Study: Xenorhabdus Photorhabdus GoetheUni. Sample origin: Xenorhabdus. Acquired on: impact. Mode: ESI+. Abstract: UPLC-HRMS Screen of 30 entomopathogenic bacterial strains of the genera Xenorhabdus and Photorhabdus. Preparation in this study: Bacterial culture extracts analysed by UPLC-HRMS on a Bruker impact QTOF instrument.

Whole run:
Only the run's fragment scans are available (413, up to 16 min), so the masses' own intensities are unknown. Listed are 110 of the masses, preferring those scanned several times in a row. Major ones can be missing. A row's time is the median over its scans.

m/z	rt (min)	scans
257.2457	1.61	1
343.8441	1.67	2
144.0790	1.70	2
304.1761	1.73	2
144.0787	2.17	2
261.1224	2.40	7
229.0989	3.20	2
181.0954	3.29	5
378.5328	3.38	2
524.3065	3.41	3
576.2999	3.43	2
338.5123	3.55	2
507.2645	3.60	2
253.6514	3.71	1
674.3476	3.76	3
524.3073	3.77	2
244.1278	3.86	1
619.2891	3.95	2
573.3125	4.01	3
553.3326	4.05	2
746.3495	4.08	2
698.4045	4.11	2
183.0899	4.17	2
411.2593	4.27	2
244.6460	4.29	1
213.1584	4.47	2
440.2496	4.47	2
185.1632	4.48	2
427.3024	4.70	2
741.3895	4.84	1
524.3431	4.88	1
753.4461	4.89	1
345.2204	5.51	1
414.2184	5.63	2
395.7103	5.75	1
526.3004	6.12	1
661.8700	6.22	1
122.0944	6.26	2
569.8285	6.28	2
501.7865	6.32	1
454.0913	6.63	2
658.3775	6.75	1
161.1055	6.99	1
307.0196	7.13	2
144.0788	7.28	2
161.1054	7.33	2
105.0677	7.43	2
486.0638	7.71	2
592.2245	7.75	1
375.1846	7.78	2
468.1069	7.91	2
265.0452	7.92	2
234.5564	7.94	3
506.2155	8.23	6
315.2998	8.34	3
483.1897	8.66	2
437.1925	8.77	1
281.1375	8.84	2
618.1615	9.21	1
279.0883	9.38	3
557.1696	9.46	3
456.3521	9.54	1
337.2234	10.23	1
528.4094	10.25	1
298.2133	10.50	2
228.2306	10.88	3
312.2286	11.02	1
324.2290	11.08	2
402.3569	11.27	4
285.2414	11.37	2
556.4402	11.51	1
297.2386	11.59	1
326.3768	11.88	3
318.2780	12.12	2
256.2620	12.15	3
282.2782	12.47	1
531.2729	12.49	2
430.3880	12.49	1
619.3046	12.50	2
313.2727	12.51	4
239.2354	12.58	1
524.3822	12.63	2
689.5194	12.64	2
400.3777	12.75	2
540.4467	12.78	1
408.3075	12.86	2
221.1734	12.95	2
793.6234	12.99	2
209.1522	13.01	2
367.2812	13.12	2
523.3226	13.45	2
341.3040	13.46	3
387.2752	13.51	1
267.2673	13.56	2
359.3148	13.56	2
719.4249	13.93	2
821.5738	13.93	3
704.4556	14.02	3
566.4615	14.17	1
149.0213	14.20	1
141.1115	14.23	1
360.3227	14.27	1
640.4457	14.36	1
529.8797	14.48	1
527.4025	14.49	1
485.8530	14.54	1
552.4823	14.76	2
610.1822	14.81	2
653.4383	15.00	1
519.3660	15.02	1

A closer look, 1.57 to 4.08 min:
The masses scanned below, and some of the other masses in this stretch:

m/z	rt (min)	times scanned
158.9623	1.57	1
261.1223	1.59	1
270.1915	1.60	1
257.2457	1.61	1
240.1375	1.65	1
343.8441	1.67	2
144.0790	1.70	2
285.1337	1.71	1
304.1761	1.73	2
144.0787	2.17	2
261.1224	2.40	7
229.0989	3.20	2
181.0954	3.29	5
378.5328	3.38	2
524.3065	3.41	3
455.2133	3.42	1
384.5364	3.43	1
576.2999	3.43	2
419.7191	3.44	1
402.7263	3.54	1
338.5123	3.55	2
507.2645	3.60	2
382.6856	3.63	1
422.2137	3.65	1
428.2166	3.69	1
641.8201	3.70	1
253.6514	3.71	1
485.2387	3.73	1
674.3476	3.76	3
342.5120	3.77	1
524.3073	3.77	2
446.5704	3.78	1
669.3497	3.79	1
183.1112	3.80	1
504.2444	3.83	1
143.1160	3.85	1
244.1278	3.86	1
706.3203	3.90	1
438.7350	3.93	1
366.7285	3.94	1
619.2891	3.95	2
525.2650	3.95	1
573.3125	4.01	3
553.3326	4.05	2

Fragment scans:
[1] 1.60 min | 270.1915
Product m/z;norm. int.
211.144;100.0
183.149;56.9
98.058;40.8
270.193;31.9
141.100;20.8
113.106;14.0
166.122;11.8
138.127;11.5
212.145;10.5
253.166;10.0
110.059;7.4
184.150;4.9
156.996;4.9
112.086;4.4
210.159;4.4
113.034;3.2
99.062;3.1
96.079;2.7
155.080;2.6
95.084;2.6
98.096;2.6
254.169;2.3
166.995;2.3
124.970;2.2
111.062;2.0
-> Tentatively cyclo(L-Leu-Arg), CC(C)CC1NC(=O)C(CCCNC(=N)N)NC1=O or a related isomer (C12H23N5O2, [M+H]+). (p = 0.61).
Fragment ions:
- 98.058: C5H8NO+ (loss of C7H16N4O)
- 110.059: C6H8NO+ (loss of C6H16N4O)
- 112.086: C5H10N3+ (loss of C7H14N2O2)
- 113.106: C6H13N2+ (loss of C6H11N3O2)
- 138.127: C9H16N+ (loss of C3H8N4O2)
- 141.100: C7H13N2O+ (loss of C5H11N3O)
- 166.122: C10H16NO+ (loss of C2H8N4O)
- 183.149: C10H19N2O+ (loss of C2H5N3O)
- 210.159: C11H20N3O+ (loss of CH4N2O)
- 211.144: C11H19N2O2+ (loss of CH5N3)
- 253.166: C12H21N4O2+ (loss of NH3)
- 270.193: precursor

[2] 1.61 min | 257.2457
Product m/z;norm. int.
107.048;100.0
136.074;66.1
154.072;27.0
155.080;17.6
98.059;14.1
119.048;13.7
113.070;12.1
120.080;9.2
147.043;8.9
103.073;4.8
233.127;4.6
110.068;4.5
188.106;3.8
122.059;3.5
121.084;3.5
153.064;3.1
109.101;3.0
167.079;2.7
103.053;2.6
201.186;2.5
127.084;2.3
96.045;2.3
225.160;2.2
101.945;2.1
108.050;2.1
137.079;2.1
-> Best ion formula, uncertain: C16H33O2+. A better scan would help confirm this. Much of the strong signal is not assigned to this ion.

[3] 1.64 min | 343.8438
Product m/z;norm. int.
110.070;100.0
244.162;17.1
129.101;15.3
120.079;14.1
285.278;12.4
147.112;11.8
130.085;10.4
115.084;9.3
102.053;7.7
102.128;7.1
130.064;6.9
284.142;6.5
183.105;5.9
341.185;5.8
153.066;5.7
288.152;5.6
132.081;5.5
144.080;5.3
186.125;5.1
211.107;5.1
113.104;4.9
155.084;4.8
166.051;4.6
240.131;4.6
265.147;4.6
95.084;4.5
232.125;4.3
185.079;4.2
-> By mass alone: 115.084 C5H11N2O+, 102.128 C6H16N+, 102.053 C4H8NO2+.

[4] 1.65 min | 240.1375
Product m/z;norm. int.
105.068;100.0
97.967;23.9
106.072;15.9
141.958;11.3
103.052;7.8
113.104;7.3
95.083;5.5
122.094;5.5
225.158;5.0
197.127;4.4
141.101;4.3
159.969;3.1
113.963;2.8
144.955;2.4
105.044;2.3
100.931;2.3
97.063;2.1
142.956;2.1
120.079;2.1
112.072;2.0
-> Best ion formula, uncertain: C16H18NO+. (p = 0.82).
Fragment ions:
- 95.083: C7H11+ (loss of C9H7NO)
- 103.052: C8H7+ (loss of C8H11NO)
- 105.068: C8H9+ (loss of C8H9NO)
- 122.094: C8H12N+ (loss of C8H6O)

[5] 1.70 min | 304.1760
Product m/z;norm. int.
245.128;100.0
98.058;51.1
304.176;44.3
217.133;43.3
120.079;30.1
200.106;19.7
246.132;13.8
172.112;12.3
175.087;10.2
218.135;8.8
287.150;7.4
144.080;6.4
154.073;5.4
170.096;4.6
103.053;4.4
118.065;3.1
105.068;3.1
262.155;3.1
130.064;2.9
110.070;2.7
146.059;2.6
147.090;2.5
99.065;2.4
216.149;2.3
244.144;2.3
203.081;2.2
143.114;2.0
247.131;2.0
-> Likely N=C(N)NCCCC1NC(=O)C(Cc2ccccc2)NC1=O or a close isomer (C15H21N5O2, [M+H]+). (p = 0.73).
Fragment ions:
- 98.058: C5H8NO+
- 103.053: C8H7+
- 120.079: C8H10N+ (loss of C7H12N4O2)
- 144.080: C10H10N+ (loss of C5H12N4O2)
- 170.096: C12H12N+ (loss of C3H10N4O2)
- 172.112: C12H14N+ (loss of C3H8N4O2)
- 175.087: C10H11N2O+ (loss of C5H11N3O)
- 200.106: C13H14NO+ (loss of C2H8N4O)
- 217.133: C13H17N2O+ (loss of C2H5N3O)
- 245.128: C14H17N2O2+ (loss of CH5N3)
- 287.150: C15H19N4O2+ (loss of NH3)
- 304.176: precursor

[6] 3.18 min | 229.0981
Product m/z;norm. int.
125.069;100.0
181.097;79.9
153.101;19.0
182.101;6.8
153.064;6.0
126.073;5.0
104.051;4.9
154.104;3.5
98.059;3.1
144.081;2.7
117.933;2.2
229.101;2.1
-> Tentatively cyclo(methionylpropyl), CSCCC1NC(=O)C2CCCN2C1=O or a related isomer (C10H16N2O2S, [M+H]+). (p = 0.58).
Fragment ions:
- 104.051: C4H10NS+ (loss of C6H7NO2)
- 125.069: C6H9N2O+ (loss of C4H8OS)
- 153.064: C7H9N2O2+ (loss of C3H8S)
- 153.101: C8H13N2O+ (loss of C2H4OS)
- 181.097: C9H13N2O2+ (loss of CH4S)
- 229.101: precursor

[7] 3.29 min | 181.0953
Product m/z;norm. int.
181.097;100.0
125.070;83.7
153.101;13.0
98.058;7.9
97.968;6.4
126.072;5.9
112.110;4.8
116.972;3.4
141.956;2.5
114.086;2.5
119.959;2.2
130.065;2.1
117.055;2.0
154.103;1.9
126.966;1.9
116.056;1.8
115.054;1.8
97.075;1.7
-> Best ion formula, uncertain: C9H13N2O2+. A better scan would help confirm this. (p = 0.80).
Fragment ions:
- 98.058: C5H8NO+ (loss of C4H5NO)
- 125.070: C6H9N2O+ (loss of C3H4O)
- 153.101: C8H13N2O+ (loss of CO)
- 181.097: precursor

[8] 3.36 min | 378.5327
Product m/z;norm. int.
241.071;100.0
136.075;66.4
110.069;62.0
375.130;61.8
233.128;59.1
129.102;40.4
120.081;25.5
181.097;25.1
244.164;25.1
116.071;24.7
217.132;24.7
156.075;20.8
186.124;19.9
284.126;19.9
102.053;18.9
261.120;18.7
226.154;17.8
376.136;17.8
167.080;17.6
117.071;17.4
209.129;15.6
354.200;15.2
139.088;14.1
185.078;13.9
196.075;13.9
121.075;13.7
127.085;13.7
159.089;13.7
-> By mass alone: 116.071 C5H10NO2+, 102.053 C4H8NO2+.

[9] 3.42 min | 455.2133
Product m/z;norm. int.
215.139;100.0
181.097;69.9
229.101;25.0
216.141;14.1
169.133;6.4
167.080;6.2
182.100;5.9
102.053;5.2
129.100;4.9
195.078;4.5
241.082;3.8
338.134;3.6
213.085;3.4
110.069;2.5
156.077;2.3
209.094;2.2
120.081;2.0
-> Ion C20H31N4O8+, likely [M+H]+ of C20H30N4O8; structure open. (p = 0.83).
Possible structures for C20H30N4O8 [M+H]+ (probability):
- 0.21 CC(C)C(NC(=O)C1CCCN1C(=O)C(CCC(=O)O)NC(=O)C1CCC(=O)N1)C(=O)O (in silico)
- 0.79 other
Fragment ions:
- 102.053: C4H8NO2+
- 129.100: C6H13N2O+
- 167.080: C8H11N2O2+
- 169.133: C9H17N2O+
- 195.078: C14H11O+

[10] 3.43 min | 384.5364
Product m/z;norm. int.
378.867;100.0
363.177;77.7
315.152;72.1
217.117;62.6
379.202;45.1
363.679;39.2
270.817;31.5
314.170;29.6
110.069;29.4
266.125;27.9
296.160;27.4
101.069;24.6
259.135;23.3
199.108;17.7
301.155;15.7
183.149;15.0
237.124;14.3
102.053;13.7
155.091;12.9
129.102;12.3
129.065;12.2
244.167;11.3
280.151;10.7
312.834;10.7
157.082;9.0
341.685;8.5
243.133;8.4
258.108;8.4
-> By mass alone: 102.053 C4H8NO2+, 101.069 C4H9N2O+.

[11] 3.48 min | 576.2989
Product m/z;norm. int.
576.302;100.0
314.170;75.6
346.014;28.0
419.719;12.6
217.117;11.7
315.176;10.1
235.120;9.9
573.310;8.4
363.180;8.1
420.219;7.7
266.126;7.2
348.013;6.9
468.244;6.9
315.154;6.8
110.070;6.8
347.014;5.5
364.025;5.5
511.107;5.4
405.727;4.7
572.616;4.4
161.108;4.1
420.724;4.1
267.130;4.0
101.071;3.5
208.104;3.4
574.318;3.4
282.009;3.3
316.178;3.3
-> Ion C28H42N5O8+, likely [M+H]+ of C28H41N5O8; structure open. (p = 0.74).
Possible structures for C28H41N5O8 [M+H]+ (probability):
- 0.06 CC(C)C(N)C(=O)NC(Cc1ccc(O)cc1)C(=O)N1CCCC1C(=O)N1CCCC1C(=O)NC(C(=O)O)C(C)O (in silico)
- 0.05 CC(C)C(NC(=O)C(N)Cc1ccc(O)cc1)C(=O)N1CCCC1C(=O)N1CCCC1C(=O)NC(C(=O)O)C(C)O (in silico)
- 0.89 other
Fragment ions:
- 101.071: C4H9N2O+
- 110.070: C5H8N3+
- 208.104: C10H14N3O2+
- 217.117: C9H17N2O4+
- 235.120: C16H15N2+
- 266.126: C16H16N3O+
- 420.219: C20H30N5O5+ (loss of C8H12O3)
- 576.302: precursor

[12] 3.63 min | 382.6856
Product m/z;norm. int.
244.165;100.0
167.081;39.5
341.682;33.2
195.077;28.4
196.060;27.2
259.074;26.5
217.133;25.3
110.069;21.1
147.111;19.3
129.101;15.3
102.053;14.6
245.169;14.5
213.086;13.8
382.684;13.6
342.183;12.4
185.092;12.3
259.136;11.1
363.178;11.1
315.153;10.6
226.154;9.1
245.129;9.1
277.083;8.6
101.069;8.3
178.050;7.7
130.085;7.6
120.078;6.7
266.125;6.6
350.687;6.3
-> By mass alone: 102.053 C4H8NO2+, 101.069 C4H9N2O+.

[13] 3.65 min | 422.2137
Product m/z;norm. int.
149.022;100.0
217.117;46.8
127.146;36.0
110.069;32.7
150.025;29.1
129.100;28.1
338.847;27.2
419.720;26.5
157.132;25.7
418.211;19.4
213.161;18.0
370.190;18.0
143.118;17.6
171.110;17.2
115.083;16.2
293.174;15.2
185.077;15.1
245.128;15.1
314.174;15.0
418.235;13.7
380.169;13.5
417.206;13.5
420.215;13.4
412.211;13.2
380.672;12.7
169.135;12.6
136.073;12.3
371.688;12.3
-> Precursor loses C5H7NO3 to 293.174. By mass alone: 127.146 C9H19+.

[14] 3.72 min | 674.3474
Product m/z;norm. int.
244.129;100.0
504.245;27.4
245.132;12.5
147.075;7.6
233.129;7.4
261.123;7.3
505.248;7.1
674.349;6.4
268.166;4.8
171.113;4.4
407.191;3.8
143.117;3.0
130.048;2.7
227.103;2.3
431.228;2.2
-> Tentatively CC(N)C(=O)NC(C(=O)N1CCCC1C(=O)NC(Cc1ccc(O)cc1)C(=O)N1CCCC1C(=O)NC(CCC(N)=O)C(=O)O)C(C)C or a related isomer (C32H47N7O9, [M+H]+). (p = 0.51).
Fragment ions:
- 147.075: C5H11N2O3+
- 171.113: C8H15N2O2+
- 233.129: C18H17+
- 674.349: precursor

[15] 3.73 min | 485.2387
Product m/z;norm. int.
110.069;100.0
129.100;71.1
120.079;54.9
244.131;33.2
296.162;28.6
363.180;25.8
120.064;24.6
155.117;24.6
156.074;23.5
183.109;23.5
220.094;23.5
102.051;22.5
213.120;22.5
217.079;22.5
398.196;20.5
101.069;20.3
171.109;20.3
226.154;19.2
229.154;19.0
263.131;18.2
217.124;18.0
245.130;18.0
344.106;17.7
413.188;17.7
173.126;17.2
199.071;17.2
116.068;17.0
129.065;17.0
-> By mass alone: 120.064 C4H10NO3+, 101.069 C4H9N2O+.

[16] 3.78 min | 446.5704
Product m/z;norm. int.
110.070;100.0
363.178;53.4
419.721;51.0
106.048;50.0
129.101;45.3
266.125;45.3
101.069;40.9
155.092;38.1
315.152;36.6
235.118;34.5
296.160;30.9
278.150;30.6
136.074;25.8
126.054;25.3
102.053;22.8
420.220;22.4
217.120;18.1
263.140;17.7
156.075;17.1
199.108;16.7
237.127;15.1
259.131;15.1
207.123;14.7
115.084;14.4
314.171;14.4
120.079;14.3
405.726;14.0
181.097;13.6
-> By mass alone: 115.084 C5H11N2O+, 106.048 C3H8NO3+, 102.053 C4H8NO2+, 101.069 C4H9N2O+.

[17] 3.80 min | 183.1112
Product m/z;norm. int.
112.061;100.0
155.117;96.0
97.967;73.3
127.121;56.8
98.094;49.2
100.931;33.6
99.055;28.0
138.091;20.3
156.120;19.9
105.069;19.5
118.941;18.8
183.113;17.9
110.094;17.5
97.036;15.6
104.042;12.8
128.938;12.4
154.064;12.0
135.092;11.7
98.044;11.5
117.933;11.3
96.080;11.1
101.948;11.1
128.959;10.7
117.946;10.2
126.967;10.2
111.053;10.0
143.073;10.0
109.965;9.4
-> Best ion formula, uncertain: C9H15N2O2+. (p = 0.59).
Possible structures for C9H14N2O2 [M+H]+ (probability):
- 0.11 8-methyl-6,9-diazaspiro[4.5]decane-7,10-dione, CC1NC(=O)C2(CCCC2)NC1=O
- 0.89 other
Fragment ions:
- 96.080: C6H10N+ (loss of C3H5NO2)
- 98.094: C6H12N+ (loss of C3H3NO2)
- 99.055: C4H7N2O+ (loss of C5H8O)
- 105.069: C8H9+ (loss of CH6N2O2)
- 110.094: C7H12N+ (loss of C2H3NO2)
- 111.053: C5H7N2O+ (loss of C4H8O)
- 127.121: C7H15N2+ (loss of C2O2)
- 135.092: C8H11N2+ (loss of CH4O2)
- 138.091: C8H12NO+ (loss of CH3NO)
- 155.117: C8H15N2O+ (loss of CO)
- 183.113: precursor

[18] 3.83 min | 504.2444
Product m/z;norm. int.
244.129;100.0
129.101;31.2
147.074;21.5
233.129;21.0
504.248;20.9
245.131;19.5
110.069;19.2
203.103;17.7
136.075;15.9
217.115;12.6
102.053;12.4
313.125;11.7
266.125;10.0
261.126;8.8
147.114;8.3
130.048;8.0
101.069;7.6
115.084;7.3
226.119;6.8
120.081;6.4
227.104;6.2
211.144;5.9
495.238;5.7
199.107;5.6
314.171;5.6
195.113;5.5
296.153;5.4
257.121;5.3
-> Ion C24H34N5O7+, likely [M+H]+ of C24H33N5O7; structure open. A better scan would help confirm this. (p = 0.91).
Possible structures for C24H33N5O7 [M+H]+ (probability):
- 0.19 NC(=O)CCC(NC(=O)C1CCCN1C(=O)C(Cc1ccc(O)cc1)NC(=O)C1CCCN1)C(=O)O (in silico)
- 0.81 other
Fragment ions:
- 101.069: C4H9N2O+
- 102.053: C4H8NO2+
- 110.069: C5H8N3+
- 120.081: C8H10N+
- 129.101: C6H13N2O+
- 130.048: C5H8NO3+
- 136.075: C8H10NO+
- 147.074: C5H11N2O3+
- 147.114: C11H15+
- 199.107: C9H15N2O3+
- 211.144: C11H19N2O2+
- 227.104: C15H15O2+
- 233.129: C18H17+
- 257.121: C10H17N4O4+
- 261.126: C19H17O+
- 296.153: C9H22N5O6+

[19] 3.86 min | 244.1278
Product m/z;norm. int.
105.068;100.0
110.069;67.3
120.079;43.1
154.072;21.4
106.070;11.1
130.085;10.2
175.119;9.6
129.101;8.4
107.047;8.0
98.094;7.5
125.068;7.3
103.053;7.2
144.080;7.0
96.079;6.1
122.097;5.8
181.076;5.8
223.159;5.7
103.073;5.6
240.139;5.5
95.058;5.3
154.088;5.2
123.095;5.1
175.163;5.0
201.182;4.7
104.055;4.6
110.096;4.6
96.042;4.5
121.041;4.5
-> By mass alone: 98.094 C6H12N+. Ranked ion formulas (unconfirmed): C10H18N3O4+, score 0.42.

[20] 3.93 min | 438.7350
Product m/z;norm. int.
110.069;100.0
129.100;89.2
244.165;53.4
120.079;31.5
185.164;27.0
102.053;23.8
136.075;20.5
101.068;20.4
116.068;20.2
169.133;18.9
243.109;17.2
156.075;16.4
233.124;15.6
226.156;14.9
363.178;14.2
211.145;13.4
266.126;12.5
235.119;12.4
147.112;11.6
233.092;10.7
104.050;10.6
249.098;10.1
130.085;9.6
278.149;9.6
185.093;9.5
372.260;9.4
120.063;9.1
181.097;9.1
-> By mass alone: 120.063 C4H10NO3+, 116.068 C5H10NO2+, 102.053 C4H8NO2+, 101.068 C4H9N2O+.

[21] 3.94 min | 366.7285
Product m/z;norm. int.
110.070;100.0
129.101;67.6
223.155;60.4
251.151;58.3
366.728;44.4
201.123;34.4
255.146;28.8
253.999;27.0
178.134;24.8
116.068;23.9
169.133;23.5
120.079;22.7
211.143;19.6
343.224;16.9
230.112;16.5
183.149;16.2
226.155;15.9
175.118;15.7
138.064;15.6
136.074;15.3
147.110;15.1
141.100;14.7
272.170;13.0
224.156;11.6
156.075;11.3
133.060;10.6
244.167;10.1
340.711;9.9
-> By mass alone: 116.068 C5H10NO2+.

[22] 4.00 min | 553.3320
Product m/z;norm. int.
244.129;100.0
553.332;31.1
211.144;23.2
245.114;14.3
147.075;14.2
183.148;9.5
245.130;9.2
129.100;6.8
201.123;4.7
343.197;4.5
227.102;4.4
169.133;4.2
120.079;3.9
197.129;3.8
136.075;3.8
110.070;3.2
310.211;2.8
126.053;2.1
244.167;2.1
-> Tentatively CC(C)CC(N)C(=O)N1CCCC1C(=O)NC(C(=O)N1CCCC1C(=O)NC(CCC(N)=O)C(=O)O)C(C)C or a related isomer (C26H44N6O7, [M+H]+). (p = 0.52).
Fragment ions:
- 129.100: C6H13N2O+
- 147.075: C5H11N2O3+
- 169.133: C9H17N2O+
- 183.148: C10H19N2O+
- 201.123: C9H17N2O3+
- 553.332: precursor

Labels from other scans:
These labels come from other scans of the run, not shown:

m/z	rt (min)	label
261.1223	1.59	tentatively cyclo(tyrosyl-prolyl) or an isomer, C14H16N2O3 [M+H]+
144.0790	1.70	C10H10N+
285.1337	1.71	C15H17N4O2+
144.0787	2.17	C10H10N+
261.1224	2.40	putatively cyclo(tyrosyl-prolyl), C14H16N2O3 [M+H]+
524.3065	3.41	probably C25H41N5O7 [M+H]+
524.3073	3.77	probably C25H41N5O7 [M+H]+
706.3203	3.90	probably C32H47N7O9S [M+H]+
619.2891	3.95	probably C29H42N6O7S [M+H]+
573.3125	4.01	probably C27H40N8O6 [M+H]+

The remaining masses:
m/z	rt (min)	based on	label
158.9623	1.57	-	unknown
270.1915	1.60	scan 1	tentatively cyclo(L-Leu-Arg) or an isomer, C12H23N5O2 [M+H]+
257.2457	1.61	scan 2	tentatively C16H33O2+ (the spectrum may be mixed)
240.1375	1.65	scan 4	tentatively C16H18NO+
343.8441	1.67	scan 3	unknown
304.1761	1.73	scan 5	likely N=C(N)NCCCC1NC(=O)C(Cc2ccccc2)NC1=O or an isomer, C15H21N5O2 [M+H]+
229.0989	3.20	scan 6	tentatively cyclo(methionylpropyl) or an isomer, C10H16N2O2S [M+H]+
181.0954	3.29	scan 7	tentatively C9H13N2O2+
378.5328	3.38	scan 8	unknown
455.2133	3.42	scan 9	probably C20H30N4O8 [M+H]+
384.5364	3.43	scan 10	unknown
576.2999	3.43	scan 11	probably C28H41N5O8 [M+H]+
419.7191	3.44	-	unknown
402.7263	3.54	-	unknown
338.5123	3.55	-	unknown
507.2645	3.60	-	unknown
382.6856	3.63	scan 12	unknown
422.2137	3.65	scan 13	unknown
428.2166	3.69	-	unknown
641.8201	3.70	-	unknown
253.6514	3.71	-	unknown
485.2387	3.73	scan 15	unknown
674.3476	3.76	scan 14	tentatively CC(N)C(=O)NC(C(=O)N1CCCC1C(=O)NC(Cc1ccc(O)cc1)C(=O)N1CCCC1C(=O)NC(CCC(N)=O)C(=O)O)C(C)C or an isomer, C32H47N7O9 [M+H]+
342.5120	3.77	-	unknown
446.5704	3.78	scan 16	unknown
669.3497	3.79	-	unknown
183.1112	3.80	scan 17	tentatively C9H15N2O2+
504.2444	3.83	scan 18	probably C24H33N5O7 [M+H]+
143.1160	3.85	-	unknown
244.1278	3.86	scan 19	unknown
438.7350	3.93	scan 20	unknown
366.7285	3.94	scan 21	unknown
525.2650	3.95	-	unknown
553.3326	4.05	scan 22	tentatively CC(C)CC(N)C(=O)N1CCCC1C(=O)NC(C(=O)N1CCCC1C(=O)NC(CCC(N)=O)C(=O)O)C(C)C or an isomer, C26H44N6O7 [M+H]+